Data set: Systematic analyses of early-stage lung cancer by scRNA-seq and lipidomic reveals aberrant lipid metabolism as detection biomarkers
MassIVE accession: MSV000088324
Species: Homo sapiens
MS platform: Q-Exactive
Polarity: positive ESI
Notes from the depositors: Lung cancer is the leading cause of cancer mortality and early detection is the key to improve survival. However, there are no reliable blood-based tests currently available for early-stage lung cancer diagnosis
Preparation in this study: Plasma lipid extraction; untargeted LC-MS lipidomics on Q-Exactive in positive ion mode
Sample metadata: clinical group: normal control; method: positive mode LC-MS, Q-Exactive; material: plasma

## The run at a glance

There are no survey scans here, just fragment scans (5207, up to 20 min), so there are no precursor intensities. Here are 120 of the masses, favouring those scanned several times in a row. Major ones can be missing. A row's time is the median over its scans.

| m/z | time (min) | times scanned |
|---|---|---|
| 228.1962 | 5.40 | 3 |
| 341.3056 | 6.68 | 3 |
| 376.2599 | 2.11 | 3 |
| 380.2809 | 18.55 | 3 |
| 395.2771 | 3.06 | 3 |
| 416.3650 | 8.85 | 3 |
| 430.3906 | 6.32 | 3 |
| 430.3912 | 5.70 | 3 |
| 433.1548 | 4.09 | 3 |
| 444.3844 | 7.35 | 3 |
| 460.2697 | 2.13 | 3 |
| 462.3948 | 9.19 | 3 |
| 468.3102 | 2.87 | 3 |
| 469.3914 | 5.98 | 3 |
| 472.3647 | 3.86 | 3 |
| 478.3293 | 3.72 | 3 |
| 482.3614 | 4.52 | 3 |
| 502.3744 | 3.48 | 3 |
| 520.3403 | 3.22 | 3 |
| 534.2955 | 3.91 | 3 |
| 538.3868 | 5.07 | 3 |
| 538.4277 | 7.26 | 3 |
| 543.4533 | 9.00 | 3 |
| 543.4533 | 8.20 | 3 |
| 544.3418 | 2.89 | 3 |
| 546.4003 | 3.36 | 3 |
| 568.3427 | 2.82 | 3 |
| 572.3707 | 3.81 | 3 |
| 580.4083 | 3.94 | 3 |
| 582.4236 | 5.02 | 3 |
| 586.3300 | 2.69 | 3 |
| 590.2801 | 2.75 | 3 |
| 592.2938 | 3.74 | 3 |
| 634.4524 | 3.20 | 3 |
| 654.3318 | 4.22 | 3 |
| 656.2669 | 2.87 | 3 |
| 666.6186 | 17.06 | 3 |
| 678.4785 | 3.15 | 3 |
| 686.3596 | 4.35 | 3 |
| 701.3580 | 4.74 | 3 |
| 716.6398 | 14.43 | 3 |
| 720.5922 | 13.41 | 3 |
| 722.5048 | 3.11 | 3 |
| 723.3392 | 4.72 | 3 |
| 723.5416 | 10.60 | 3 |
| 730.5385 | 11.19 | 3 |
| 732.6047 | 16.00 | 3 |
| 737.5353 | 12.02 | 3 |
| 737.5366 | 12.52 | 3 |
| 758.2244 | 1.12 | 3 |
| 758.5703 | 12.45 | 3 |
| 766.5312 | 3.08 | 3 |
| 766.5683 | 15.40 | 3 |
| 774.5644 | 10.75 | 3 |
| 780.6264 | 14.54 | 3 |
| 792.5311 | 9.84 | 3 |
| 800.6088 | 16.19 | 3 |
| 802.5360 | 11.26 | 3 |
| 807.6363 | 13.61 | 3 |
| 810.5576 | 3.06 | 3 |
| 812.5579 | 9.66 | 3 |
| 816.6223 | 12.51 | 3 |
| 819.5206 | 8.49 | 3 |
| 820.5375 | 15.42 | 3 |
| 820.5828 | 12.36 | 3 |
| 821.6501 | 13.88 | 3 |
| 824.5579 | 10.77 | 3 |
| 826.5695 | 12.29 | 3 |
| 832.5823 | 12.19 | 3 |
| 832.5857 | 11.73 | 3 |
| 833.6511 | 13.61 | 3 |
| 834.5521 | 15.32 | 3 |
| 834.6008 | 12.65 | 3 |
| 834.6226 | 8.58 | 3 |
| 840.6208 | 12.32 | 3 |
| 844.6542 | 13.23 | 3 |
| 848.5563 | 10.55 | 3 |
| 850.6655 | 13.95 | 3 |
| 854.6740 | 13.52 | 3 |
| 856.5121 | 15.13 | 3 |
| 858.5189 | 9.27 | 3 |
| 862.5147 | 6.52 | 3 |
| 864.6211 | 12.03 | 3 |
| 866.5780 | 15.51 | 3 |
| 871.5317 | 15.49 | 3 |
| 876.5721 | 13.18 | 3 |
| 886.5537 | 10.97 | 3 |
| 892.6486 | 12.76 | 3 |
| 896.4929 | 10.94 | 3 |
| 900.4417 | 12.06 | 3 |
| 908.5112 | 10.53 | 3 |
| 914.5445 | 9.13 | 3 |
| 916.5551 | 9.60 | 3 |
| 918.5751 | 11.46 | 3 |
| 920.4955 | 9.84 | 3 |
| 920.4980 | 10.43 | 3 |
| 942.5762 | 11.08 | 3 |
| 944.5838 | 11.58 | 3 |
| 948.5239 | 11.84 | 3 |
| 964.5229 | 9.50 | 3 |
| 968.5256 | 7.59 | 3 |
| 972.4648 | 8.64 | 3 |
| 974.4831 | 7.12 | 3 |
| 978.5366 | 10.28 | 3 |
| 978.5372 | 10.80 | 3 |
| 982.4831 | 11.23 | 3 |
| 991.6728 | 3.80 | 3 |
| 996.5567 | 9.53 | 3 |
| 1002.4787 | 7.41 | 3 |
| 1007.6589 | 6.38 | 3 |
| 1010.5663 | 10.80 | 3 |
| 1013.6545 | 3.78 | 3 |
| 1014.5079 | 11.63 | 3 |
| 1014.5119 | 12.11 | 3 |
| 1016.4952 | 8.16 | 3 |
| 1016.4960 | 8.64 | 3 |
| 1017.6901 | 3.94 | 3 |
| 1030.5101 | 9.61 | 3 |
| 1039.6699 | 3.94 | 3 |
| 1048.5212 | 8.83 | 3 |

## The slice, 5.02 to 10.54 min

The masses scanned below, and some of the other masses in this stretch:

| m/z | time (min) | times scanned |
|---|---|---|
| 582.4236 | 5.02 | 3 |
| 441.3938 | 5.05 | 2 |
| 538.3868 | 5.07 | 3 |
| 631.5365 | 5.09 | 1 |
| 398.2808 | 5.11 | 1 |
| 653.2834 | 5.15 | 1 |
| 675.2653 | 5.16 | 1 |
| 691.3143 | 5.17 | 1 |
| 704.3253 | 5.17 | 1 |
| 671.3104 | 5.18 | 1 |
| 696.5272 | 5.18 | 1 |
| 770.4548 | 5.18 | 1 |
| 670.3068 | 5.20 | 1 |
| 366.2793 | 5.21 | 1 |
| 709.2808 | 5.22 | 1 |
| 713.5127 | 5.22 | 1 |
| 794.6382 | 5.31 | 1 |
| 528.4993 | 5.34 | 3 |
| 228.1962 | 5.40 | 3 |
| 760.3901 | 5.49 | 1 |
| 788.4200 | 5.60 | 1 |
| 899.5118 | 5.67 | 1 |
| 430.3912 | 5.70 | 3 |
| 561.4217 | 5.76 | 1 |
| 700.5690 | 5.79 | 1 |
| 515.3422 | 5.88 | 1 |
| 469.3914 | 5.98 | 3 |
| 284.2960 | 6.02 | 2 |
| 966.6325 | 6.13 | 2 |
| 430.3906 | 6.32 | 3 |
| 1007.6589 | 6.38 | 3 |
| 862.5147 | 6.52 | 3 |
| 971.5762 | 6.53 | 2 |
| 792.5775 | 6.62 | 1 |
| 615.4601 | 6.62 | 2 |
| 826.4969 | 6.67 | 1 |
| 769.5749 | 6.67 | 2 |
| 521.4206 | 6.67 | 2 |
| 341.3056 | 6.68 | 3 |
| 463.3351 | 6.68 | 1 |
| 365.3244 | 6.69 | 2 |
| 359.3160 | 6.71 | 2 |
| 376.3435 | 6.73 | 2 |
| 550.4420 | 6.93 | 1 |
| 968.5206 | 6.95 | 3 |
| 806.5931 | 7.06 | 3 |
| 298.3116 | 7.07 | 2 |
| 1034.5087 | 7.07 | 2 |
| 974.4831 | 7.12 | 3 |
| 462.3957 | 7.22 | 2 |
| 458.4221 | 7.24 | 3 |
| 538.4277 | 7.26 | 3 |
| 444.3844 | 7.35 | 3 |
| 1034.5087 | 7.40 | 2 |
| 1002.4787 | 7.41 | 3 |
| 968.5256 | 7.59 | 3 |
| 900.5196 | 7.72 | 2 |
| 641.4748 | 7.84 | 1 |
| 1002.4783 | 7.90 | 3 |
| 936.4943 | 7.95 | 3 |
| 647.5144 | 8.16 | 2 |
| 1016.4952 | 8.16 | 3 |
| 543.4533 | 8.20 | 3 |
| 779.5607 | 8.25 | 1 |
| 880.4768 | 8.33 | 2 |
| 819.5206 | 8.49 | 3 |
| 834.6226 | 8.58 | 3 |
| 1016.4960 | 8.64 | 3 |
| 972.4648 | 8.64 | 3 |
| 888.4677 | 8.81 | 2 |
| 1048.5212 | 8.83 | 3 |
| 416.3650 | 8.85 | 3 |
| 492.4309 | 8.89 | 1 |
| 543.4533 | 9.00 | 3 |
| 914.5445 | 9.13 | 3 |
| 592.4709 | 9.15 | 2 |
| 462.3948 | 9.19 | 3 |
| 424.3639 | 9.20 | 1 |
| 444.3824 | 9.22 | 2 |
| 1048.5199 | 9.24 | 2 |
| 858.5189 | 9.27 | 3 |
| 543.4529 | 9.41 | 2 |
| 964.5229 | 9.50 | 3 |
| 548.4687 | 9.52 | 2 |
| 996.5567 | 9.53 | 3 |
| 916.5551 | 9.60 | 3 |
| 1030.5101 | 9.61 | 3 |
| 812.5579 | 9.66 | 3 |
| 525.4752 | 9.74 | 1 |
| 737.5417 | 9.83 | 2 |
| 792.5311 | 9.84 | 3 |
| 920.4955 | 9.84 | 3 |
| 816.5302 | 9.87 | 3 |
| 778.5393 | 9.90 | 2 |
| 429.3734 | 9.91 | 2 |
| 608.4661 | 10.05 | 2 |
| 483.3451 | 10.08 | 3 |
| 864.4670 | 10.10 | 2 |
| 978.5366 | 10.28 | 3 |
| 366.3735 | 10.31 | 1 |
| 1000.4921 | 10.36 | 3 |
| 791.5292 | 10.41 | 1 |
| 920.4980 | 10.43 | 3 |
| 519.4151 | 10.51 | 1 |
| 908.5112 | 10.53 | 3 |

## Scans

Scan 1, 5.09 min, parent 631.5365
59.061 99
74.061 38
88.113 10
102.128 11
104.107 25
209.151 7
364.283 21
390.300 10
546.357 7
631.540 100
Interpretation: Low-mass fragments fit 104.107 C5H14NO+, 102.128 C6H16N+, 88.113 C5H14N+, 74.061 C3H8NO+, 59.061 C2H7N2+. No confident formula. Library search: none.

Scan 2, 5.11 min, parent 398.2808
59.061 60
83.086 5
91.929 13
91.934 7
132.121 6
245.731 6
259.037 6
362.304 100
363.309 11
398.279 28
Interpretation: Precursor loses HCl to 362.304. Low-mass fragments fit 83.086 C6H11+, 59.061 C2H7N2+. No confident formula. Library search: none.

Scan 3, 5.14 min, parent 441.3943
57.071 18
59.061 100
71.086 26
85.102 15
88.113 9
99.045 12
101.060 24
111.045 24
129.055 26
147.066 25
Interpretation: Ion C27H53O4+, likely [M+H]+ of C27H52O4; structure open. Class: Fatty Acyls.
Ranked candidates for C27H52O4 [M+H]+:
CCCCCCCCCCCCCOC(=O)CCCCC(=O)OCCCCCCCC (in silico) 0.14
something else 0.86
Annotated peaks:
m/z 57.071 C4H9+
m/z 71.086 C5H11+
m/z 85.102 C6H13+
m/z 99.045 C5H7O2+
m/z 101.060 C5H9O2+
m/z 111.045 C6H7O2+
m/z 129.055 C6H9O3+
m/z 147.066 C6H11O4+

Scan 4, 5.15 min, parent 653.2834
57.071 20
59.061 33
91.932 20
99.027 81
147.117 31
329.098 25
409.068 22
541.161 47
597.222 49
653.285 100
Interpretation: Precursor loses C4H8 to 597.222. Low-mass fragments fit 59.061 C2H7N2+, 57.071 C4H9+. No confident formula. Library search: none.

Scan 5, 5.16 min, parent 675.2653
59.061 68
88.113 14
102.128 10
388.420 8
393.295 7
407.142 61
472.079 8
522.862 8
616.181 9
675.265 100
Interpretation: Low-mass fragments fit 102.128 C6H16N+, 88.113 C5H14N+, 59.061 C2H7N2+. No confident formula. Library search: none.

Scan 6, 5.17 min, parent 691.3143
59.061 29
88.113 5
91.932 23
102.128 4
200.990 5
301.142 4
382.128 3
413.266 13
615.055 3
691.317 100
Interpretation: Best ion formula, uncertain: C34H54NaO9P2+. Another ion of the same compound would help confirm this.

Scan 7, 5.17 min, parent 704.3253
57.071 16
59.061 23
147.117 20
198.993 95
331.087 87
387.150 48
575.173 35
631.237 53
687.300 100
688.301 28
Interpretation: Precursor loses NH3 to 687.300. Ranked ion formulas (unconfirmed): C38H44F2N5O6+ 0.84. Under C38H44F2N5O6+: fragment formulas: 687.300 C38H41F2N4O6+, 631.237 C34H33F2N4O6+, 575.173 C30H25F2N4O6+, 147.117 C11H15+, 59.061 C2H7N2+, 57.071 C4H9+. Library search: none.

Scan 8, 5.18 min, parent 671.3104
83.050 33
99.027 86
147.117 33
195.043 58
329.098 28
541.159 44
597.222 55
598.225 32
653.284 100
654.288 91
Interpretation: Precursor loses NH3 to 654.288. Low-mass fragments fit 147.117 C11H15+. Ranked ion formulas (unconfirmed): C34H47N4O8S+ 0.15. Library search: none.

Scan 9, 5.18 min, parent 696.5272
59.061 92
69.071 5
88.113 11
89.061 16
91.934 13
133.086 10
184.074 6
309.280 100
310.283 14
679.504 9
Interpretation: Tentatively CCCCCCCCC=CCCCCCCCC(=O)OCCOCCOCCOCCOCCOCCOCCOCCOCCO or a related isomer (C36H70O11, [M+NH4]+). Class: Fatty Acyls.
Annotated peaks:
m/z 69.071 C5H9+
m/z 89.061 C4H9O2+
m/z 133.086 C6H13O3+
m/z 309.280 C20H37O2+
m/z 679.504 C36H71O11+ (loss of NH3)

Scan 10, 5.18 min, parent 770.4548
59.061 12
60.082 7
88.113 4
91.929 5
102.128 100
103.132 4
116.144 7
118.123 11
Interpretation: Low-mass fragments fit 118.123 C6H16NO+, 116.144 C7H18N+, 102.128 C6H16N+, 60.082 C3H10N+, 59.061 C2H7N2+. No confident formula. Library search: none.

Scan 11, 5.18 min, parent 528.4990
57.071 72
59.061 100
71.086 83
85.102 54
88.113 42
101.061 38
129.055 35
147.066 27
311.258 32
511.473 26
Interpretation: The ion is C32H66NO4+. Class: Fatty Acyls.
Annotated peaks:
m/z 57.071 C4H9+
m/z 71.086 C5H11+
m/z 85.102 C6H13+
m/z 101.061 C5H9O2+
m/z 129.055 C6H9O3+
m/z 147.066 C6H11O4+
m/z 511.473 C32H63O4+ (loss of NH3)

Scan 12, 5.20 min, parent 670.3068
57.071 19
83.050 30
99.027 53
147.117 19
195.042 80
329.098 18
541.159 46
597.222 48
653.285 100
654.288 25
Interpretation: Precursor loses NH3 to 653.285. Low-mass fragments fit 57.071 C4H9+. No confident formula. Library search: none.

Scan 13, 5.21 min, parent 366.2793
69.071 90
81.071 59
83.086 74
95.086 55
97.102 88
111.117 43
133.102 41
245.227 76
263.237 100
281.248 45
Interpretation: Best ion formula, uncertain: C19H41ClNO3+. Another ion of the same compound would help confirm this.
Annotated peaks:
m/z 69.071 C5H9+
m/z 81.071 C6H9+
m/z 83.086 C6H11+
m/z 95.086 C7H11+
m/z 97.102 C7H13+
m/z 111.117 C8H15+
m/z 133.102 C10H13+

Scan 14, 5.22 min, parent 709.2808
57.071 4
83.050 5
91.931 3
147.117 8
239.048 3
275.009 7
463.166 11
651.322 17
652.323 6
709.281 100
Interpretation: Low-mass fragments fit 57.071 C4H9+. No confident formula. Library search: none.

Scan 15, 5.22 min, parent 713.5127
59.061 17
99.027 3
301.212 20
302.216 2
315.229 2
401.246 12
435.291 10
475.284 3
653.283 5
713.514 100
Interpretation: Low-mass fragments fit 59.061 C2H7N2+. No confident formula. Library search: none.

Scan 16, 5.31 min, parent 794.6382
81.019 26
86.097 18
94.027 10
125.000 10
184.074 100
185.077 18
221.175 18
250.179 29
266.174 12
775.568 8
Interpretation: Low-mass fragments fit 86.097 C5H12N+. No confident formula. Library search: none.

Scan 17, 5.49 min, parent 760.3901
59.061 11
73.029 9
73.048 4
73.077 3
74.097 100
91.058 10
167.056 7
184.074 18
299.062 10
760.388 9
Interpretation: Low-mass fragments fit 74.097 C4H12N+, 73.029 C3H5O2+, 59.061 C2H7N2+. No confident formula. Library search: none.

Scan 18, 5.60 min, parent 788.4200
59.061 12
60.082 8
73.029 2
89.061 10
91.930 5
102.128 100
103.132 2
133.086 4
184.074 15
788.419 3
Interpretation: Low-mass fragments fit 102.128 C6H16N+, 89.061 C4H9O2+, 60.082 C3H10N+, 59.061 C2H7N2+. No confident formula. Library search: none.

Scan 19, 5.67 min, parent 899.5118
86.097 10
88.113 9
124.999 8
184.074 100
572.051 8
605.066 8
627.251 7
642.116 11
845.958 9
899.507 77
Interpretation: Low-mass fragments fit 88.113 C5H14N+, 86.097 C5H12N+. No confident formula. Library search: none.

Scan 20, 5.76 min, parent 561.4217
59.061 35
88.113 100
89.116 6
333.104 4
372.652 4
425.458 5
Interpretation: Low-mass fragments fit 88.113 C5H14N+, 59.061 C2H7N2+. No confident formula. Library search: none.

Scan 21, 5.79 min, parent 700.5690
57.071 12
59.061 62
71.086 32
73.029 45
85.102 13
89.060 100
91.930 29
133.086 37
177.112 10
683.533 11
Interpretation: Low-mass fragments fit 89.060 C4H9O2+, 85.102 C6H13+, 73.029 C3H5O2+, 71.086 C5H11+, 59.061 C2H7N2+, 57.071 C4H9+. No confident formula. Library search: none.

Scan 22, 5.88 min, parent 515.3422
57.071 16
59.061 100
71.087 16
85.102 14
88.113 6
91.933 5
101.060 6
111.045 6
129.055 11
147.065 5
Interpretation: Low-mass fragments fit 88.113 C5H14N+, 85.102 C6H13+, 71.087 C5H11+, 59.061 C2H7N2+, 57.071 C4H9+. No confident formula. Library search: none.

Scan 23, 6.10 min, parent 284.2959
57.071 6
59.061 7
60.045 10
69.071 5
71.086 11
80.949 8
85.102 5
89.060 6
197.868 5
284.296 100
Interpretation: The ion is C18H38NO+. Possibly formed in the source.

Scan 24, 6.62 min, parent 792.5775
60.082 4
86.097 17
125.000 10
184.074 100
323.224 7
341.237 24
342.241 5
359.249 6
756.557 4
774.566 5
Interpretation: Ion C42H83NO10P+, likely [M+H]+ of C42H82NO10P; structure open. Class: Glycerophospholipids.
Annotated peaks:
m/z 86.097 C5H12N+
m/z 125.000 C2H6O4P+
m/z 323.224 C19H31O4+
m/z 756.557 C42H79NO8P+ (loss of 2 H2O)
m/z 774.566 C42H81NO9P+ (loss of H2O)

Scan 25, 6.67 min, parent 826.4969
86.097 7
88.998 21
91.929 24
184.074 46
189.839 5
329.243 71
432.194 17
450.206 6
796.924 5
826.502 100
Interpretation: Low-mass fragments fit 86.097 C5H12N+. No confident formula. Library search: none.

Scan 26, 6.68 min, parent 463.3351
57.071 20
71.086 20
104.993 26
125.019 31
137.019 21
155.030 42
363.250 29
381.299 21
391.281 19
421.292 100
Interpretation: Precursor loses C3H6 to 421.292. Low-mass fragments fit 71.086 C5H11+, 57.071 C4H9+. No confident formula. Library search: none.

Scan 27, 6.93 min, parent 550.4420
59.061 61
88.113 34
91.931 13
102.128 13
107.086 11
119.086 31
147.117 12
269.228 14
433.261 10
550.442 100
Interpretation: Low-mass fragments fit 107.086 C8H11+, 102.128 C6H16N+, 88.113 C5H14N+, 59.061 C2H7N2+. No confident formula. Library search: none.

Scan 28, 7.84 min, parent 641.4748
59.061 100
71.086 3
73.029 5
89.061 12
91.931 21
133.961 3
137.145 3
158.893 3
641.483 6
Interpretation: Low-mass fragments fit 89.061 C4H9O2+, 73.029 C3H5O2+, 59.061 C2H7N2+. No confident formula. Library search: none.

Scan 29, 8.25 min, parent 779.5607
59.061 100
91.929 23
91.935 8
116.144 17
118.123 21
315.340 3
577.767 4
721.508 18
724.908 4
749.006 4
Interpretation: Low-mass fragments fit 118.123 C6H16NO+, 116.144 C7H18N+, 59.061 C2H7N2+. No confident formula. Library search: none.

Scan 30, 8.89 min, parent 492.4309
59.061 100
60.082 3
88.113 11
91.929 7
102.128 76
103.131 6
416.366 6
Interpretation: Low-mass fragments fit 102.128 C6H16N+, 88.113 C5H14N+, 59.061 C2H7N2+. No confident formula. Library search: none.

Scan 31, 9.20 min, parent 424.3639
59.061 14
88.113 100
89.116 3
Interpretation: Low-mass fragments fit 88.113 C5H14N+, 59.061 C2H7N2+. No confident formula. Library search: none.

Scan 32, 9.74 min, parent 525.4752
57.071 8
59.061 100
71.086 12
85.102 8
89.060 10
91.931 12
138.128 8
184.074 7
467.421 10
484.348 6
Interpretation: Low-mass fragments fit 89.060 C4H9O2+, 85.102 C6H13+, 71.086 C5H11+, 59.061 C2H7N2+, 57.071 C4H9+. Ranked ion formulas (unconfirmed): C30H61N4O3+ 0.16. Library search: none.

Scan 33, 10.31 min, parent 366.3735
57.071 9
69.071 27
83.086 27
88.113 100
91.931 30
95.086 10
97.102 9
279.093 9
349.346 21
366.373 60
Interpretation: Ion C24H48NO+, likely [M+H]+ of C24H47NO; structure open.
Annotated peaks:
m/z 57.071 C4H9+
m/z 69.071 C5H9+
m/z 83.086 C6H11+
m/z 88.113 C5H14N+
m/z 95.086 C7H11+
m/z 97.102 C7H13+
m/z 349.346 C24H45O+ (loss of NH3)
m/z 366.373 C24H48NO+ (precursor)

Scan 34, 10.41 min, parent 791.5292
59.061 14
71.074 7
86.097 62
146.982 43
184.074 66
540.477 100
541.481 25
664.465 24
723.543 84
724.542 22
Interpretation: Low-mass fragments fit 86.097 C5H12N+, 59.061 C2H7N2+. No confident formula. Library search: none.

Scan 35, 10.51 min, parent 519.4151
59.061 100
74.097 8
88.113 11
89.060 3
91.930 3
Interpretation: Low-mass fragments fit 88.113 C5H14N+, 74.097 C4H12N+, 59.061 C2H7N2+. Ranked ion formulas (unconfirmed): C31H55N2O4+ 0.42. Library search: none.

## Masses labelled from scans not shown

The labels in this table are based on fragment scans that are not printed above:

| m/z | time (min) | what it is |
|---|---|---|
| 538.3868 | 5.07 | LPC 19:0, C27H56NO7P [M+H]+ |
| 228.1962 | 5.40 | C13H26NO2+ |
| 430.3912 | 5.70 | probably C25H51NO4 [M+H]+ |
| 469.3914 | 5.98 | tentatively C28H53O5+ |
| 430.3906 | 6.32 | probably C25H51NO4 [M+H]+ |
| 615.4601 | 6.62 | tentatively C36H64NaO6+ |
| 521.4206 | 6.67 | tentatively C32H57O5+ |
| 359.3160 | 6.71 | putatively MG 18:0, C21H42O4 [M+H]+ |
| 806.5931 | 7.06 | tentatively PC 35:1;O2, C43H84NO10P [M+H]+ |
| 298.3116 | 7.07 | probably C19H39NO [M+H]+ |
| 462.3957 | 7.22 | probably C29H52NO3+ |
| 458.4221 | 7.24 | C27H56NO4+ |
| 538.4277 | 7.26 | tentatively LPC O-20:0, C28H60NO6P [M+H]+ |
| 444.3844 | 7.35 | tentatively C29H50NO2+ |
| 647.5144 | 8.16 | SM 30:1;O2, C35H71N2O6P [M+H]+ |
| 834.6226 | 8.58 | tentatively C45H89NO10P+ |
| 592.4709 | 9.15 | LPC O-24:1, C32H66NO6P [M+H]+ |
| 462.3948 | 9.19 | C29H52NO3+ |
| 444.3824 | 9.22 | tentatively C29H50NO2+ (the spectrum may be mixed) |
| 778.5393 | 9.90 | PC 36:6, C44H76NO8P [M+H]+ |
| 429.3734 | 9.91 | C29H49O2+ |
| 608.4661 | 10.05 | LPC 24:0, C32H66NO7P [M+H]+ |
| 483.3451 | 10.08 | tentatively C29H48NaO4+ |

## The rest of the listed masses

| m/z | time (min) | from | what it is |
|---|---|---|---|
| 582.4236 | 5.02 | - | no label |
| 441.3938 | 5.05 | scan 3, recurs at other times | probably C27H52O4 [M+H]+ (perhaps background, or a peak's tail) |
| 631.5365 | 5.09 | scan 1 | no label |
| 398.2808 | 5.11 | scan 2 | no label |
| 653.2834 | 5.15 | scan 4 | no label |
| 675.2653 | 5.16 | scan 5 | no label |
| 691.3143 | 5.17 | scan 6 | tentatively C34H54NaO9P2+ |
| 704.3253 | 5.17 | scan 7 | no label |
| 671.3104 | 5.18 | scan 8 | no label |
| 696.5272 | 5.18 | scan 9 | tentatively CCCCCCCCC=CCCCCCCCC(=O)OCCOCCOCCOCCOCCOCCOCCOCCOCCO or an isomer, C36H70O11 [M+NH4]+, usually a lab contaminant |
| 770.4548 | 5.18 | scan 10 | no label |
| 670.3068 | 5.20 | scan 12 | no label |
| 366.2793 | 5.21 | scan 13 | tentatively C19H41ClNO3+ |
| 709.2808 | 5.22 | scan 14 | no label |
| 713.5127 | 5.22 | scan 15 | no label |
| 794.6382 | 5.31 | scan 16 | no label |
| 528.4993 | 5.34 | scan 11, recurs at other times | C32H66NO4+ (perhaps background, or a peak's tail) |
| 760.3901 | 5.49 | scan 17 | no label |
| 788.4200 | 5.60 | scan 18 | no label |
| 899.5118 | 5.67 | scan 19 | no label |
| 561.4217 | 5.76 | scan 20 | no label |
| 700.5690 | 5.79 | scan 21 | no label |
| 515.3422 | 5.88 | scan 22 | no label |
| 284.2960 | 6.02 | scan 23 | probably C18H38NO+ |
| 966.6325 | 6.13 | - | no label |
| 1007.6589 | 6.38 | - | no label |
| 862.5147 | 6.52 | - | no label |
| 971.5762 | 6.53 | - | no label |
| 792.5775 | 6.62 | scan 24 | probably C42H82NO10P [M+H]+ |
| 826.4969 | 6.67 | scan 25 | no label |
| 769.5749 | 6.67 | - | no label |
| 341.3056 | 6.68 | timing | probably [M+H-H2O]+ of the molecule that gives 359.3160 (putatively MG 18:0) |
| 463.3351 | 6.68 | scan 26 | no label |
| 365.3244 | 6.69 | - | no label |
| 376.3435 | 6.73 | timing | probably [M+NH4]+ of the molecule that gives 359.3160 (putatively MG 18:0) |
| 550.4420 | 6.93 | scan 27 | no label |
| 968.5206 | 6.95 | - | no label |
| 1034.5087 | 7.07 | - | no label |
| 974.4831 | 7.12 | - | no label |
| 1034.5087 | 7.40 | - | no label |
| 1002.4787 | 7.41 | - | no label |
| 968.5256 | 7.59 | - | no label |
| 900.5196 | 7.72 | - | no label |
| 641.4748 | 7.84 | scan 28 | no label |
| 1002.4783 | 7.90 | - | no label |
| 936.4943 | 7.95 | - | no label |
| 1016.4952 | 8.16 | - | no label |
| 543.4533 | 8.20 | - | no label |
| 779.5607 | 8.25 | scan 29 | no label |
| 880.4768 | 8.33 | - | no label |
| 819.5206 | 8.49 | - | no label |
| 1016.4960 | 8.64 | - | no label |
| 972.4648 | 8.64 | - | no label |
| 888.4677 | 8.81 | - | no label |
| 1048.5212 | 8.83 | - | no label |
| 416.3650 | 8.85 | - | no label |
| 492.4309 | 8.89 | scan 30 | no label |
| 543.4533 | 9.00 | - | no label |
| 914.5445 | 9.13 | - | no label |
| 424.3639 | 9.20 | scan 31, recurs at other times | no label (perhaps background, or a peak's tail) |
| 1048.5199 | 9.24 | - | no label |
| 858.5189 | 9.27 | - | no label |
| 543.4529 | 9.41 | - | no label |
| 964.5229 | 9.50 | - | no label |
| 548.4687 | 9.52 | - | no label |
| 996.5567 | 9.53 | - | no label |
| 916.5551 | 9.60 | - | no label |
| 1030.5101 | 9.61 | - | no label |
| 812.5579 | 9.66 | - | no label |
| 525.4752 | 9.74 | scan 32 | no label |
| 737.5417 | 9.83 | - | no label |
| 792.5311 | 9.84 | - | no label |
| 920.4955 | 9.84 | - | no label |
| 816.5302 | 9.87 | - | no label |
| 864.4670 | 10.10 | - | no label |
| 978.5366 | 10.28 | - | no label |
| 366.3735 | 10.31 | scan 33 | probably C24H47NO [M+H]+ |
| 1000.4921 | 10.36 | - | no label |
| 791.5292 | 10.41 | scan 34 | no label |
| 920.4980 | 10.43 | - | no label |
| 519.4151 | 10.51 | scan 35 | no label |
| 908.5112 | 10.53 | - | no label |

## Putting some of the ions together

- At 6.71 min, 3 masses probably come from one molecule, putatively MG 18:0 (C21H42O4): 359.3160 [M+H]+, 376.3435 [M+NH4]+ and 341.3056 [M+H-H2O]+.